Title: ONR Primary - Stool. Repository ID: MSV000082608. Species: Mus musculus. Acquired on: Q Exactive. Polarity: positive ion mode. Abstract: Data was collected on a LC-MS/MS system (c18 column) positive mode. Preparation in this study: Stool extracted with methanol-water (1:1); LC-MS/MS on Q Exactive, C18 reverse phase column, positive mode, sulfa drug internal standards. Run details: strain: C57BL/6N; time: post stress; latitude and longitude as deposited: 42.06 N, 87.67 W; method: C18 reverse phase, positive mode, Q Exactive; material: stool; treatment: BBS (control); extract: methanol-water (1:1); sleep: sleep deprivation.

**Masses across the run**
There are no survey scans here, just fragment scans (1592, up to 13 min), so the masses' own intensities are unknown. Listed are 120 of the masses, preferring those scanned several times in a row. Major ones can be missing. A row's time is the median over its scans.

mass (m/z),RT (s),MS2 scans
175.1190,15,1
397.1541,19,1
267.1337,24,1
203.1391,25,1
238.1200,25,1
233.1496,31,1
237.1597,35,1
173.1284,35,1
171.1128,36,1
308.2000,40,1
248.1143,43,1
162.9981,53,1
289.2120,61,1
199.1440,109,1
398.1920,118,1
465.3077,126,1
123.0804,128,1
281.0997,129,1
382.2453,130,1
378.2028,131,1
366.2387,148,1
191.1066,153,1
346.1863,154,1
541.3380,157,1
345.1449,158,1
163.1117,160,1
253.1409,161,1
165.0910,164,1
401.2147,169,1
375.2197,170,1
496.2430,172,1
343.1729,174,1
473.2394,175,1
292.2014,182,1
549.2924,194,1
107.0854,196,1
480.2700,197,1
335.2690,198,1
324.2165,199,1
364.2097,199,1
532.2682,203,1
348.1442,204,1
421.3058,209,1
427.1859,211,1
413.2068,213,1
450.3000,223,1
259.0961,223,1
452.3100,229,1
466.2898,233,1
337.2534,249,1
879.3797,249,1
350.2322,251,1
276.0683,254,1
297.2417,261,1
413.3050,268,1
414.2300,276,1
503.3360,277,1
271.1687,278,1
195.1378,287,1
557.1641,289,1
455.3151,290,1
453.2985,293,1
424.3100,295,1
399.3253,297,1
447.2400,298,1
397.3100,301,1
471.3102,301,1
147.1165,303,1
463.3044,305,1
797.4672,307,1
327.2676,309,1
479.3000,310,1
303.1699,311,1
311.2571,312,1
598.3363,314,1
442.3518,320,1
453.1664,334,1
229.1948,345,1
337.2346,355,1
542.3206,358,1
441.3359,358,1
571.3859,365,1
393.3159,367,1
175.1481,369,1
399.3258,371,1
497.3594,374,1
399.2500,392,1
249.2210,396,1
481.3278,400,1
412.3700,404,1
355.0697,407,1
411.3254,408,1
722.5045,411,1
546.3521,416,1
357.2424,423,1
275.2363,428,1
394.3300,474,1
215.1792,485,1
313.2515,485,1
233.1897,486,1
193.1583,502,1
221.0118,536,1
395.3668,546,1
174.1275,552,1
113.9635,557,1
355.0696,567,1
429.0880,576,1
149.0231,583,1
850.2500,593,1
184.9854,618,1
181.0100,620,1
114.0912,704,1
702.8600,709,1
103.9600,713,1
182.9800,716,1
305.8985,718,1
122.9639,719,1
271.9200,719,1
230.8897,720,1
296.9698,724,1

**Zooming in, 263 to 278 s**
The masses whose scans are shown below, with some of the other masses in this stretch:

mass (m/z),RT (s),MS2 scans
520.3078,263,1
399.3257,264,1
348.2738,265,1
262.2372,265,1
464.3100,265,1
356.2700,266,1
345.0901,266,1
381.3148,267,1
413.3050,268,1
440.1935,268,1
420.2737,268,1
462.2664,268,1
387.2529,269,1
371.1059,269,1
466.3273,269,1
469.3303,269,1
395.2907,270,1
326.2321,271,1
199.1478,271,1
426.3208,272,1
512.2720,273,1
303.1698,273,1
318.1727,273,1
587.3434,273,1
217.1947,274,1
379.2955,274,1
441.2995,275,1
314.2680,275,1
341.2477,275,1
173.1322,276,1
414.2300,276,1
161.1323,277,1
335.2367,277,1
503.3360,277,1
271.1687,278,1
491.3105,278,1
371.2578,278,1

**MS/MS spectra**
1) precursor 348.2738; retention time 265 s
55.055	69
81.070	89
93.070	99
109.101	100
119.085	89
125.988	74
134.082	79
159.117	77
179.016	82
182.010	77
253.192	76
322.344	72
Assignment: Tentative composition C18H38NO5+. (p = 0.70).
Annotated peaks: 159.117 C12H15+ | 119.085 C9H11+ | 109.101 C8H13+ | 93.070 C7H9+ | 81.070 C6H9+ | 55.055 C4H7+

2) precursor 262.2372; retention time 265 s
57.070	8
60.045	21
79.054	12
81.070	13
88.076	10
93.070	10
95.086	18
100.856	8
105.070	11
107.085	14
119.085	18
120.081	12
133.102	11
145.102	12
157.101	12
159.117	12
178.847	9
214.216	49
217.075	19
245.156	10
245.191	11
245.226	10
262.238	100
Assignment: Tentative composition C14H32NO3+. (p = 0.65).
Annotated peaks: 262.238 C14H32NO3+ precursor | 214.216 C13H28NO+ loss of CH4O2 | 133.102 C10H13+ | 119.085 C9H11+ | 107.085 C8H11+ | 105.070 C8H9+ | 95.086 C7H11+ | 93.070 C7H9+ | 88.076 C4H10NO+ loss of C10H22O2 | 81.070 C6H9+ | 79.054 C6H7+ | 60.045 C2H6NO+ | 57.070 C4H9+

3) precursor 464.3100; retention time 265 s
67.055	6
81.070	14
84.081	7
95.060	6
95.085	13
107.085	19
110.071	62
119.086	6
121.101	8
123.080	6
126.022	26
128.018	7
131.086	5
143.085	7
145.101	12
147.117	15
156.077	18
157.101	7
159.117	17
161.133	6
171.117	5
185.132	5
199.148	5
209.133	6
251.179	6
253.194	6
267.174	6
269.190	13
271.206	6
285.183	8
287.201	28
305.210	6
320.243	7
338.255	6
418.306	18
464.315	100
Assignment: Mass differences fit CH2O2 to 418.306. Small ions: 171.117 C13H15+, 161.133 C12H17+, 159.117 C12H15+, 157.101 C12H13+, 156.077 C6H10N3O2+, 147.117 C11H15+, 145.101 C11H13+, 143.085 C11H11+, 131.086 C10H11+, 123.080 C8H11O+, 121.101 C9H13+, 119.086 C9H11+, 110.071 C5H8N3+, 107.085 C8H11+, 95.085 C7H11+, 95.060 C5H7N2+, 84.081 C5H10N+, 81.070 C6H9+, 67.055 C5H7+. No confident formula. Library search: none.

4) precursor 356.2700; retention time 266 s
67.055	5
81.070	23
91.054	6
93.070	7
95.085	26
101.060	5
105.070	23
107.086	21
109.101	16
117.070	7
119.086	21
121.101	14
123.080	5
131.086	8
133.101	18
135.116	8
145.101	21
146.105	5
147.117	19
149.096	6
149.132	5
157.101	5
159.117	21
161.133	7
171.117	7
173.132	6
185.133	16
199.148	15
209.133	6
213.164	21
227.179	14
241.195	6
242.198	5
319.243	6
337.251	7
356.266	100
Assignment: Formula candidates: C22H34N3O+ 0.79. Top candidate: [M+H]+ of C22H33N3O. If C22H34N3O+: assigned product ions: 241.195 C18H25+, 227.179 C17H23+, 213.164 C16H21+, 209.133 C16H17+, 199.148 C15H19+, 185.133 C14H17+, 173.132 C13H17+, 171.117 C13H15+, 161.133 C12H17+, 159.117 C12H15+, 157.101 C12H13+, 149.132 C11H17+, 149.096 C10H13O+, 147.117 C11H15+, 145.101 C11H13+, 135.116 C10H15+, 133.101 C10H13+, 131.086 C10H11+, 123.080 C8H11O+, 121.101 C9H13+, 119.086 C9H11+, 117.070 C9H9+, 109.101 C8H13+, 107.086 C8H11+, 105.070 C8H9+, 95.085 C7H11+, 93.070 C7H9+, 91.054 C7H7+, 81.070 C6H9+, 67.055 C5H7+. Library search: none.

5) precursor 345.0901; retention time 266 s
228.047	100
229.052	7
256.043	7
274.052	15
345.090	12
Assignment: C17H17N2O4S+; most likely C17H16N2O4S as [M+H]+. No structure assigned. A better scan would help confirm this. (p = 0.75).
Annotated peaks: 345.090 C17H17N2O4S+ precursor | 274.052 C14H12NO3S+ loss of C3H5NO | 256.043 C14H10NO2S+ loss of C3H7NO2 | 228.047 C13H10NOS+ loss of C4H7NO3

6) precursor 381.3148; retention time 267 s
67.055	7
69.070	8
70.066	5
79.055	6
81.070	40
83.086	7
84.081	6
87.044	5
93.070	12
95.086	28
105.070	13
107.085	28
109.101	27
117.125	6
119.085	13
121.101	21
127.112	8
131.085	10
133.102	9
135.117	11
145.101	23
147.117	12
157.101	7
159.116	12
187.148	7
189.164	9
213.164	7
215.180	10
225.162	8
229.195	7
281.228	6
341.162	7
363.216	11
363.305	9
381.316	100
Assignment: Mass differences fit H2O to 363.305. Small ions: 159.116 C12H15+, 157.101 C12H13+, 147.117 C11H15+, 145.101 C11H13+, 135.117 C10H15+, 133.102 C10H13+, 131.085 C10H11+, 127.112 C8H15O+, 121.101 C9H13+, 119.085 C9H11+, 109.101 C8H13+, 107.085 C8H11+, 105.070 C8H9+, 95.086 C7H11+, 93.070 C7H9+, 87.044 C4H7O2+, 84.081 C5H10N+, 83.086 C6H11+, 81.070 C6H9+, 79.055 C6H7+, 70.066 C4H8N+, 69.070 C5H9+, 67.055 C5H7+. No confident formula. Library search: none.

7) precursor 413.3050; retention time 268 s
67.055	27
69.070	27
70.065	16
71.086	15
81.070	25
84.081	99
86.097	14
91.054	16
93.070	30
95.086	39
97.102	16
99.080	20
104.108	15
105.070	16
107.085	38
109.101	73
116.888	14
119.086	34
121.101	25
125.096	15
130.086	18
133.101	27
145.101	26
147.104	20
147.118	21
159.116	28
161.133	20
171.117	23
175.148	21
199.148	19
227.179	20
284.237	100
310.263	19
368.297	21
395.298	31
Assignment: Small ions: 171.117 C13H15+, 161.133 C12H17+, 159.116 C12H15+, 145.101 C11H13+, 133.101 C10H13+, 130.086 C6H12NO2+, 125.096 C8H13O+, 121.101 C9H13+, 119.086 C9H11+, 109.101 C8H13+, 107.085 C8H11+, 105.070 C8H9+, 97.102 C7H13+, 95.086 C7H11+, 93.070 C7H9+, 91.054 C7H7+, 86.097 C5H12N+, 84.081 C5H10N+, 81.070 C6H9+, 71.086 C5H11+, 70.065 C4H8N+, 69.070 C5H9+, 67.055 C5H7+. No confident formula. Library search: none.

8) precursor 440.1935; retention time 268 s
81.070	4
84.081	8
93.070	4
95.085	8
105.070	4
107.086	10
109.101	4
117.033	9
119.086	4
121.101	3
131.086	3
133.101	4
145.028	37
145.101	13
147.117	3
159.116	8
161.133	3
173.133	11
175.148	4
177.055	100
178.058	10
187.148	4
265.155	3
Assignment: Small ions: 173.133 C13H17+, 159.116 C12H15+, 145.101 C11H13+, 107.086 C8H11+, 95.085 C7H11+, 84.081 C5H10N+. No confident formula. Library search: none.

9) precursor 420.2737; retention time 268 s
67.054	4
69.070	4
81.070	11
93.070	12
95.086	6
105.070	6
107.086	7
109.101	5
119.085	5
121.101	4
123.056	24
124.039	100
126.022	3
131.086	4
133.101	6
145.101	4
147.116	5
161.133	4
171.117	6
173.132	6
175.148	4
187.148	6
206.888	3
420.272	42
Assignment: Formula candidates: C24H38NO5+ 0.76. If C24H38NO5+: assigned ions: 187.148 C14H19+, 173.132 C13H17+, 171.117 C13H15+, 147.116 C11H15+, 145.101 C11H13+, 133.101 C10H13+, 121.101 C9H13+, 119.085 C9H11+, 109.101 C8H13+, 107.086 C8H11+, 105.070 C8H9+, 95.086 C7H11+, 93.070 C7H9+, 81.070 C6H9+, 69.070 C5H9+, 67.054 C5H7+. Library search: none.

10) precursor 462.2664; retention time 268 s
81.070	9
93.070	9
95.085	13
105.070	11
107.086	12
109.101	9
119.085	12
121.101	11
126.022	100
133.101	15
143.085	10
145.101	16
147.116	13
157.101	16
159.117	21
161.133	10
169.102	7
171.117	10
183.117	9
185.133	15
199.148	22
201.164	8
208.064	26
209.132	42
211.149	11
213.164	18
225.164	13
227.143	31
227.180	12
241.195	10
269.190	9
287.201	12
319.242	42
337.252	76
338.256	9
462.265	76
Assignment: Tentative composition C26H40NO4S+. (p = 0.64).
Annotated peaks: 462.265 C26H40NO4S+ precursor | 337.252 C24H33O+ loss of C2H7NO3S | 319.242 C24H31+ | 287.201 C19H27O2+ loss of C7H13NO2S | 269.190 C19H25O+ loss of C7H15NO3S | 241.195 C18H25+ | 227.180 C17H23+ | 227.143 C16H19O+ | 225.164 C17H21+ | 213.164 C16H21+ | 211.149 C16H19+ | 209.132 C16H17+ | 208.064 C7H14NO4S+ | 201.164 C15H21+ | 199.148 C15H19+ | 185.133 C14H17+ | 183.117 C14H15+ | 171.117 C13H15+ | 169.102 C13H13+ | 161.133 C12H17+ | 159.117 C12H15+ | 157.101 C12H13+ | 147.116 C11H15+ | 145.101 C11H13+ | 143.085 C11H11+ | 133.101 C10H13+ | 126.022 C2H8NO3S+ | 121.101 C9H13+ | 119.085 C9H11+ | 109.101 C8H13+ | 107.086 C8H11+ | 105.070 C8H9+ | 95.085 C7H11+ | 93.070 C7H9+ | 81.070 C6H9+

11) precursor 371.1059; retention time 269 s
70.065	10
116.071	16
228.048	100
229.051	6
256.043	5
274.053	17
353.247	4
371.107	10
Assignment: Composition C19H19N2O4S+; not identified further. (p = 0.97). Class: Carboxylic acids and derivatives.
Annotated peaks: 371.107 C19H19N2O4S+ precursor | 274.053 C14H12NO3S+ loss of C5H7NO | 256.043 C14H10NO2S+ loss of C5H9NO2 | 228.048 C13H10NOS+ loss of C6H9NO3 | 116.071 C5H10NO2+ | 70.065 C4H8N+

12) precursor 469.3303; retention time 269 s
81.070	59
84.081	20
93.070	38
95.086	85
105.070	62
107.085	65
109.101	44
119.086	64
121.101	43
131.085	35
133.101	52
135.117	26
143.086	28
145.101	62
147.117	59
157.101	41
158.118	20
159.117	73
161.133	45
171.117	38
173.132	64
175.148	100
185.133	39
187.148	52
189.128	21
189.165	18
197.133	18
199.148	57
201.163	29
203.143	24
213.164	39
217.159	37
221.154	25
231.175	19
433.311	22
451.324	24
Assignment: Mass differences fit 2 H2O to 433.311. Small ions: 173.132 C13H17+, 171.117 C13H15+, 161.133 C12H17+, 159.117 C12H15+, 157.101 C12H13+, 147.117 C11H15+, 145.101 C11H13+, 143.086 C11H11+, 135.117 C10H15+, 133.101 C10H13+, 131.085 C10H11+, 121.101 C9H13+, 119.086 C9H11+, 109.101 C8H13+, 107.085 C8H11+, 105.070 C8H9+, 95.086 C7H11+, 93.070 C7H9+, 84.081 C5H10N+, 81.070 C6H9+. No confident formula. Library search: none.

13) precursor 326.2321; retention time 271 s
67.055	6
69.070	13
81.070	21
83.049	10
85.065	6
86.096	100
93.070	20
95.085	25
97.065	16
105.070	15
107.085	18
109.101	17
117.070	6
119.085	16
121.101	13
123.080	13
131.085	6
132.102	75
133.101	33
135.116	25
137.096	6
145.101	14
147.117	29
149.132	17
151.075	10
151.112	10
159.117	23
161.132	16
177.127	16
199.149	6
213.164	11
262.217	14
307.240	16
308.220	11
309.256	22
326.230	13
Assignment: C18H32NO4+; most likely C18H31NO4 as [M+H]+. No structure assigned. (p = 0.82).
Annotated peaks: 326.230 C18H32NO4+ precursor | 308.220 C18H30NO3+ loss of H2O | 262.217 C17H28NO+ loss of CH2O2 + H2O | 213.164 C16H21+ | 199.149 C15H19+ | 177.127 C12H17O+ loss of C6H15NO3 | 161.132 C12H17+ loss of C6H15NO4 | 159.117 C12H15+ | 151.112 C10H15O+ loss of C8H17NO3 | 151.075 C9H11O2+ loss of C9H21NO2 | 149.132 C11H17+ loss of C7H15NO4 | 147.117 C11H15+ loss of C7H17NO4 | 145.101 C11H13+ | 137.096 C9H13O+ loss of C9H19NO3 | 135.116 C10H15+ loss of C8H17NO4 | 133.101 C10H13+ loss of C8H19NO4 | 132.102 C6H14NO2+ loss of C12H18O2 | 131.085 C10H11+ | 123.080 C8H11O+ | 121.101 C9H13+ | 119.085 C9H11+ | 117.070 C9H9+ | 109.101 C8H13+ | 107.085 C8H11+ | 105.070 C8H9+ | 97.065 C6H9O+ | 95.085 C7H11+ | 93.070 C7H9+ | 86.096 C5H12N+ | 85.065 C5H9O+ | 83.049 C5H7O+ | 81.070 C6H9+ | 69.070 C5H9+ | 67.055 C5H7+

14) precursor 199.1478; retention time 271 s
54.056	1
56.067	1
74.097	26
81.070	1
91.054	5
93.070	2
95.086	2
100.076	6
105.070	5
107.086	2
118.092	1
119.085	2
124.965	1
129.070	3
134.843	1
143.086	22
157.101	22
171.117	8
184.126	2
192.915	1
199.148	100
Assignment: Composition C15H19+; not identified further. (p = 1.00).
Annotated peaks: 199.148 C15H19+ precursor | 171.117 C13H15+ loss of C2H4 | 157.101 C12H13+ loss of C3H6 | 143.086 C11H11+ loss of C4H8 | 129.070 C10H9+ loss of C5H10 | 119.085 C9H11+ loss of C6H8 | 107.086 C8H11+ loss of C7H8 | 105.070 C8H9+ loss of C7H10 | 95.086 C7H11+ loss of C8H8 | 93.070 C7H9+ loss of C8H10 | 91.054 C7H7+ loss of C8H12 | 81.070 C6H9+ loss of C9H10

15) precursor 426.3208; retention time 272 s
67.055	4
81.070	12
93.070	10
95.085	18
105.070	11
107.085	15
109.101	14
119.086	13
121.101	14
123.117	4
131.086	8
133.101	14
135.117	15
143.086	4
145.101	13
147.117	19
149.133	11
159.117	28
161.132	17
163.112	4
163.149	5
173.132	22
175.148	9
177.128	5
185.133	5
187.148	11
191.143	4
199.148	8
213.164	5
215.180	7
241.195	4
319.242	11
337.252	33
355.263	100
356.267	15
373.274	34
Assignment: [M+NH4]+ of C24H40O5, probably Muricholic acid, CC(CCC(=O)O)C1CCC2C3C(O)C(O)C4CC(O)CCC4(C)C3CCC12C. (p = 0.72). Class: Steroids and steroid derivatives.
Candidates for C24H40O5 [M+NH4]+, with the chance of each: Muricholic acid, CC(CCC(=O)O)C1CCC2C3C(O)C(O)C4CC(O)CCC4(C)C3CCC12C 0.72 | CC(CCC(=O)O)C1CCC2C3C(O)CC4CC(O)CCC4(C)C3C(O)CC12C 0.05 | something else 0.23
Annotated peaks: 373.274 C24H37O3+ loss of 2 H2O + NH3 | 355.263 C24H35O2+ | 337.252 C24H33O+ | 215.180 C16H23+ | 213.164 C16H21+ | 199.148 C15H19+ | 191.143 C13H19O+ | 187.148 C14H19+ | 185.133 C14H17+ | 177.128 C12H17O+ | 175.148 C13H19+ | 173.132 C13H17+ | 163.149 C12H19+ | 163.112 C11H15O+ | 161.132 C12H17+ | 159.117 C12H15+ | 149.133 C11H17+ | 147.117 C11H15+ | 145.101 C11H13+ | 143.086 C11H11+ | 135.117 C10H15+ | 133.101 C10H13+ | 131.086 C10H11+ | 123.117 C9H15+ | 121.101 C9H13+ | 119.086 C9H11+ | 109.101 C8H13+ | 107.085 C8H11+ | 105.070 C8H9+ | 95.085 C7H11+ | 93.070 C7H9+ | 81.070 C6H9+ | 67.055 C5H7+

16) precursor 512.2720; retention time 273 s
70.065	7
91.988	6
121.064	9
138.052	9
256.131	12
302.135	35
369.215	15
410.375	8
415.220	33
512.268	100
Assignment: Small ions: 70.065 C4H8N+. Formula candidates: C26H39N3NaO6+ 0.10. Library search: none.

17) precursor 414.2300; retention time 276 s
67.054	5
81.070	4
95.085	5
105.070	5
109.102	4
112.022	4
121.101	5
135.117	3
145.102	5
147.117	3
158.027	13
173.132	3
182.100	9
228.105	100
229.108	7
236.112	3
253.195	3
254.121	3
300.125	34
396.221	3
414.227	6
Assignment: Best formula C21H35NO5S as [M+H]+; not identified further.
Annotated peaks: 414.227 C21H36NO5S+ precursor | 300.125 C14H22NO4S+ loss of C7H14O | 228.105 C11H18NO2S+ loss of C10H18O3 | 182.100 C10H16NS+ | 158.027 C6H8NO2S+ | 145.102 C11H13+ | 121.101 C9H13+ | 112.022 C5H6NS+ | 105.070 C8H9+ | 95.085 C7H11+ | 81.070 C6H9+ | 67.054 C5H7+

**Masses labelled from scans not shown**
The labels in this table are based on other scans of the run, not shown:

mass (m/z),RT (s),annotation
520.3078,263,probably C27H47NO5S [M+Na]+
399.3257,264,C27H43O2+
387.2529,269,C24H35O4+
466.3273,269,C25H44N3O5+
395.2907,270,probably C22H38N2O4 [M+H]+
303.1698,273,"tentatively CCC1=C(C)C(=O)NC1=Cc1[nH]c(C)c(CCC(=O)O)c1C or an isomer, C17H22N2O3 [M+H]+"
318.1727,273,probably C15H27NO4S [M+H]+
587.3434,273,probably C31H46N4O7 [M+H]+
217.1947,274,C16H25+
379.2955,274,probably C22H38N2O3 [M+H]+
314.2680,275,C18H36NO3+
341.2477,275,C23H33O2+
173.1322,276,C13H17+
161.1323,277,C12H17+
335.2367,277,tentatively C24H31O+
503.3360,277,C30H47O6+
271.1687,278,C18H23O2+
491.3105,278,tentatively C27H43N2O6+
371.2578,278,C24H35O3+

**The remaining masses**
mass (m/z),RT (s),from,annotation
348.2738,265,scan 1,tentatively C18H38NO5+
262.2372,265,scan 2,tentatively C14H32NO3+
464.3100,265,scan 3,unknown
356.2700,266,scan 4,unknown
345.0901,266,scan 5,probably C17H16N2O4S [M+H]+
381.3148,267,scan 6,unknown
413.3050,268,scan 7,unknown
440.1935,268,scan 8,unknown
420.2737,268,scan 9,unknown
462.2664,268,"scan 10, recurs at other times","tentatively C26H40NO4S+ (perhaps background, or a peak's tail)"
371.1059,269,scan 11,C19H19N2O4S+
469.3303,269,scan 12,unknown
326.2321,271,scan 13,probably C18H31NO4 [M+H]+
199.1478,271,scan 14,C15H19+
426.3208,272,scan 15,"likely Muricholic acid, C24H40O5 [M+NH4]+"
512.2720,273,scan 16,unknown
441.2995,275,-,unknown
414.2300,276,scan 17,probably C21H35NO5S [M+H]+